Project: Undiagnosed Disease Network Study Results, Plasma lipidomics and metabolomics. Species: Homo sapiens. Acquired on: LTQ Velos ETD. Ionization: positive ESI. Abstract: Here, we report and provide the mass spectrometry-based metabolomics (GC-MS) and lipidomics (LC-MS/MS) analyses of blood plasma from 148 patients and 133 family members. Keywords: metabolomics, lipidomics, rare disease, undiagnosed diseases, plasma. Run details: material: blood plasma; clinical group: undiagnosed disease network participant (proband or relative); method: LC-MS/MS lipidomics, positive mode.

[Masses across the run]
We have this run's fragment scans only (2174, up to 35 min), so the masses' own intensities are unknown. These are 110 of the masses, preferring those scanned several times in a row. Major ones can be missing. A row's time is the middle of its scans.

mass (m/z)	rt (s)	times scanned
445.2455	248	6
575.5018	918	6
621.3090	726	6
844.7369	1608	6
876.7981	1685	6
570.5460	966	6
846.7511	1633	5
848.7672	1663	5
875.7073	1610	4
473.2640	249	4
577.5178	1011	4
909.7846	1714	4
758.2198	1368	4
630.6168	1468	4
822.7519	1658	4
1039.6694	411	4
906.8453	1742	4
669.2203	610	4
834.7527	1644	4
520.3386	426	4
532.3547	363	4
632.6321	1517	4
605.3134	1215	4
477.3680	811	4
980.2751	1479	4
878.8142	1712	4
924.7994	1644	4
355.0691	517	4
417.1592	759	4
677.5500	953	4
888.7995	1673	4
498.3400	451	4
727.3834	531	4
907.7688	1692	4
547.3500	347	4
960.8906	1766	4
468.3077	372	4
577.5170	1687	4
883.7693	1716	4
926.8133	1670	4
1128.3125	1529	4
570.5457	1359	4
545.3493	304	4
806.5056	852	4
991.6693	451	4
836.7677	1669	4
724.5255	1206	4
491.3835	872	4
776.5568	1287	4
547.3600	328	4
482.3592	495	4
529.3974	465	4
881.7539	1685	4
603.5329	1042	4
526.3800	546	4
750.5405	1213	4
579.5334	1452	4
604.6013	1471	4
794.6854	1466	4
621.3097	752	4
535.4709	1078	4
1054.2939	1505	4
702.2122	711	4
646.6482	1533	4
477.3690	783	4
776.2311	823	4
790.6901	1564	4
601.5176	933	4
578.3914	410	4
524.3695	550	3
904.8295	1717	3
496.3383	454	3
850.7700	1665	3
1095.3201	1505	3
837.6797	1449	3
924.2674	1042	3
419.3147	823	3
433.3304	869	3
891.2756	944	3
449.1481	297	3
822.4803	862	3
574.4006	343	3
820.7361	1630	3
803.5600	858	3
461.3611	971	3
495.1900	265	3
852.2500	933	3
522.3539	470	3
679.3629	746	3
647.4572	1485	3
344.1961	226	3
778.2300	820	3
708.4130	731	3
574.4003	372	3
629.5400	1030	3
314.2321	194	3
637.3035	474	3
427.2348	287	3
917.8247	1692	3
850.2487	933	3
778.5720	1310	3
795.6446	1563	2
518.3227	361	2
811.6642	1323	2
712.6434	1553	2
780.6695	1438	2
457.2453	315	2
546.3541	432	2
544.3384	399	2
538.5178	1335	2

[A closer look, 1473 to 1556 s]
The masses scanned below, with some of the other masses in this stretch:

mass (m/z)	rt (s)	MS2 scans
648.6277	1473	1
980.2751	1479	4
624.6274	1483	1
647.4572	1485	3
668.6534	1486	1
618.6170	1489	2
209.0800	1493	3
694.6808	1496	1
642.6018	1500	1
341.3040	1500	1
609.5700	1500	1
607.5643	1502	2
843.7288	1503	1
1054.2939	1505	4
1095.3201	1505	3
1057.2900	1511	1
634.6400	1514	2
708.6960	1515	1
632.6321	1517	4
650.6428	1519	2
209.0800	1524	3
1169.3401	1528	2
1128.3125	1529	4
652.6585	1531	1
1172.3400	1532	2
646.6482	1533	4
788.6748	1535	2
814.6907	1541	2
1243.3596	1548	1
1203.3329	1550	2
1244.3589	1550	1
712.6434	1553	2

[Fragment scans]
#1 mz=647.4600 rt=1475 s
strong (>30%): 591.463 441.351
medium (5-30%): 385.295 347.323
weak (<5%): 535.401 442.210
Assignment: Ion formula probably C42H64O3P+. A better scan would help confirm this. Confidence 0.66.
Chance of each structure for C42H63O3P [M+H]+:
  Irgafos 168, CC(C)(C)c1ccc(OP(Oc2ccc(C(C)(C)C)cc2C(C)(C)C)Oc2ccc(C(C)(C)C)cc2C(C)(C)C)c(C(C)(C)C)c1, p=0.38
  something else, p=0.62

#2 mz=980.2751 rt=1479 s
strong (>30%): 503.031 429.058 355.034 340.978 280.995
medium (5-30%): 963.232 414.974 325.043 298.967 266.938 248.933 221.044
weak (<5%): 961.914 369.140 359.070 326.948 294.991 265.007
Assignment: Reads as siloxane background ion. A better scan would help confirm this. Confidence 0.93.

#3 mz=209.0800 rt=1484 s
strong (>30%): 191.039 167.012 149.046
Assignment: Ion formula probably C11H13O4+. A better scan would help confirm this. Some main peaks are unassigned, so the spectrum may be mixed.

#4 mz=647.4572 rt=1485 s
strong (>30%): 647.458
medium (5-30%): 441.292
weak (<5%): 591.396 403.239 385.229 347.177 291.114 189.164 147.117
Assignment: Assigned product ions: 591.396 C38H56O3P+, 403.239 C24H36O3P+, 347.177 C20H28O3P+, 291.114 C16H20O3P+, 189.164 C14H21+, 147.117 C11H15+. Likely formula C42H63O3P ([M+H]+, ion C42H64O3P+). Confidence 0.96. Likely class: Benzene and substituted derivatives.
Chance of each structure for C42H63O3P [M+H]+:
  Irgafos 168, CC(C)(C)c1ccc(OP(Oc2ccc(C(C)(C)C)cc2C(C)(C)C)Oc2ccc(C(C)(C)C)cc2C(C)(C)C)c(C(C)(C)C)c1, p=0.42
  tris(3,5-ditert-butylphenyl) phosphite, CC(C)(C)c1cc(OP(Oc2cc(C(C)(C)C)cc(C(C)(C)C)c2)Oc2cc(C(C)(C)C)cc(C(C)(C)C)c2)cc(C(C)(C)C)c1, p=0.03
  something else, p=0.55

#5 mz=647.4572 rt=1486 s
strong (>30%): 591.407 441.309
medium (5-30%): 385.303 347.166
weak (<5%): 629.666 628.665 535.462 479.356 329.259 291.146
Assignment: Ion formula C42H64O3P+; adduct and structure open. A better scan would help confirm this.

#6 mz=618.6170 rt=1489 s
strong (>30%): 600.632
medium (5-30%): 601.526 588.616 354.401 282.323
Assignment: Ion formula probably C41H80NO2+. A better scan would help confirm this. Some main peaks are unassigned, so the spectrum may be mixed.

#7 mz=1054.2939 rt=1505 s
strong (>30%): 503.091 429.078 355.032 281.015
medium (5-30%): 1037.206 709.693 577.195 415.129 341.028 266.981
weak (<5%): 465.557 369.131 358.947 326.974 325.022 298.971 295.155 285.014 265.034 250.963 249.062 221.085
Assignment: Reads as siloxane background ion. A better scan would help confirm this. Confidence 0.93.

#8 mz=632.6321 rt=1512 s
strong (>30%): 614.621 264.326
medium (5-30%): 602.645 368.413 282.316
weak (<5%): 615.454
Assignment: Fragment formulas: 614.621 C42H80NO+, 282.316 C19H40N+. Ion formula probably C42H82NO2+. Some main peaks are unassigned, so the spectrum may be mixed.

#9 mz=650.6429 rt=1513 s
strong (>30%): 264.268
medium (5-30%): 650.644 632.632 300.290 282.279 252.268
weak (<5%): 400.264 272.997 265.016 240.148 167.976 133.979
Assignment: Fragment formulas: 282.279 C18H36NO+, 264.268 C18H34N+, 252.268 C17H34N+. Cer 18:1;O2/24:0, C42H83NO3, [M+H]+; ceramide by its class-specific fragments.

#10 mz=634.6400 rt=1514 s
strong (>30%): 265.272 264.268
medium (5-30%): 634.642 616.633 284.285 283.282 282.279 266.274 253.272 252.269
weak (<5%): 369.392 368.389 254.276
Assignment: Ion formula probably C42H82NO2+. The selected precursor is its M+2 isotope peak.

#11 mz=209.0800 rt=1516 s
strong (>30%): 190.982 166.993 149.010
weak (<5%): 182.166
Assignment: Ion formula C11H13O4+; adduct and structure open. A better scan would help confirm this. Some main peaks are unassigned, so the spectrum may be mixed.

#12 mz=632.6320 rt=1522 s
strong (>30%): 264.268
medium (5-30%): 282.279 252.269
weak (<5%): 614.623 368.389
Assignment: Appears at about the same time as scan 9, and together they fit one molecule, C42H83NO3, as [M+H]+ there and [M+H-H2O]+ here. Assigned product ions: 282.279 C18H36NO+, 264.268 C18H34N+. Fragments are those of a ceramide. Mass fits Cer 18:1;O2/24:0, C42H83NO3, as [M+H-H2O]+.

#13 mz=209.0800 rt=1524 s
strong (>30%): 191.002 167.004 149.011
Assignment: Ion formula C11H13O4+; adduct and structure open. A better scan would help confirm this. Some main peaks are unassigned, so the spectrum may be mixed.

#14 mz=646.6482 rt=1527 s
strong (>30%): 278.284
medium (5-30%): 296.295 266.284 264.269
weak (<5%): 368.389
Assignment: Assigned product ions: 296.295 C19H38NO+, 278.284 C19H36N+, 266.284 C18H36N+, 264.269 C18H34N+. Ion formula C43H84NO2+; adduct and structure open. Confidence 0.99. Likely class: Sphingolipids.

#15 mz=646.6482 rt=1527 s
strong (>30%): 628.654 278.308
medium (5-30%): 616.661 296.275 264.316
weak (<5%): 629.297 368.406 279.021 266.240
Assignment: Ion formula C43H84NO2+; adduct and structure open. A better scan would help confirm this. Some main peaks are unassigned, so the spectrum may be mixed.

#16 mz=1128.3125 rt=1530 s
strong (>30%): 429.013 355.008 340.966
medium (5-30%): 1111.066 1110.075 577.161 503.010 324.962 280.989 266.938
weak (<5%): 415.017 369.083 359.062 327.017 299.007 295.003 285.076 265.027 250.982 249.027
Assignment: Reads as siloxane background ion. A better scan would help confirm this. Confidence 0.93.

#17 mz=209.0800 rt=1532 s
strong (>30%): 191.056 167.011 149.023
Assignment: Ion formula probably C11H13O4+. A better scan would help confirm this. Some main peaks are unassigned, so the spectrum may be mixed.

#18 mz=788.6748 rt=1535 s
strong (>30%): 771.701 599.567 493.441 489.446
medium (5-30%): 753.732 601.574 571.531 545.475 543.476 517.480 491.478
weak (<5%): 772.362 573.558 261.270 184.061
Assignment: Ion formula probably C49H90NO6+. A better scan would help confirm this. Some main peaks are unassigned, so the spectrum may be mixed.

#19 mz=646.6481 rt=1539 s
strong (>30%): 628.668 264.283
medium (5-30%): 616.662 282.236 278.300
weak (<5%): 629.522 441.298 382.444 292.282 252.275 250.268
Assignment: Ion formula probably C43H84NO2+. A better scan would help confirm this. Some main peaks are unassigned, so the spectrum may be mixed.

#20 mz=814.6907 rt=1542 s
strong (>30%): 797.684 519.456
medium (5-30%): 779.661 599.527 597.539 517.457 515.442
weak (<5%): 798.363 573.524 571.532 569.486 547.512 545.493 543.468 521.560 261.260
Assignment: Ion formula probably C51H92NO6+.

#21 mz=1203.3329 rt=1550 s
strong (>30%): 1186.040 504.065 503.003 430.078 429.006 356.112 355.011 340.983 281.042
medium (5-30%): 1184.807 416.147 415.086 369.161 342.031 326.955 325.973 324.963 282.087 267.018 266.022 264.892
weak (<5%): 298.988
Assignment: Reads as siloxane background ion. A better scan would help confirm this. Confidence 0.93.

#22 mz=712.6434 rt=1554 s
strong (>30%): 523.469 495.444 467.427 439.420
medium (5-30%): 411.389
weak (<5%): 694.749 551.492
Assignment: Ion formula C43H86NO6+; adduct and structure open.

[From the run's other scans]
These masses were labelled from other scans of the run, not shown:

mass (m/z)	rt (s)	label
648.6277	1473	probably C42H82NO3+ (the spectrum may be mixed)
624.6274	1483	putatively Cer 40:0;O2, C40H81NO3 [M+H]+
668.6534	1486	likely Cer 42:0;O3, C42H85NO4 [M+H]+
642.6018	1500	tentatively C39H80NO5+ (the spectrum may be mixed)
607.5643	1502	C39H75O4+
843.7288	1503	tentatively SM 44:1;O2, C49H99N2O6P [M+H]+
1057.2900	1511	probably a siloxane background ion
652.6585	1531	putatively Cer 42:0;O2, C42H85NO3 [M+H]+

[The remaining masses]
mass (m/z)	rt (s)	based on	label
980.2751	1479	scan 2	probably a siloxane background ion
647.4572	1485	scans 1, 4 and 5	probably C42H63O3P [M+H]+
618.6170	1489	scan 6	tentatively C41H80NO2+ (the spectrum may be mixed)
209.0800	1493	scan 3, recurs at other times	tentatively C11H13O4+ (the spectrum may be mixed) (perhaps background, or a peak's tail)
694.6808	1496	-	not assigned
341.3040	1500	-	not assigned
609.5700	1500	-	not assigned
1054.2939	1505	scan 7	probably a siloxane background ion
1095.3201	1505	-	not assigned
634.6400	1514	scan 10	perhaps an isotope peak of C42H82NO2+
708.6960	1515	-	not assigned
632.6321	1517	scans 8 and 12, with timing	probably [M+H-H2O]+ of the molecule that gives 650.6428 (Cer 18:1;O2/24:0)
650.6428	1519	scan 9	Cer 18:1;O2/24:0, C42H83NO3 [M+H]+
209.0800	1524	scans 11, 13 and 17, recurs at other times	probably C11H13O4+ (the spectrum may be mixed) (perhaps background, or a peak's tail)
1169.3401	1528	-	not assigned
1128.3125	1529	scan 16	probably a siloxane background ion
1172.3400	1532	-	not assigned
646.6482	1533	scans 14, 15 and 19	C43H84NO2+
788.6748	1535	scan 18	tentatively C49H90NO6+ (the spectrum may be mixed)
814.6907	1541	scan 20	tentatively C51H92NO6+
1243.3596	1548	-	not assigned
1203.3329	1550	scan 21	probably a siloxane background ion
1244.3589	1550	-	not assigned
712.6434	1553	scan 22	probably C43H86NO6+

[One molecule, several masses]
- At 1519 s, 2 masses probably come from one molecule, Cer 18:1;O2/24:0 (C42H83NO3): 650.6428 [M+H]+ and 632.6321 [M+H-H2O]+.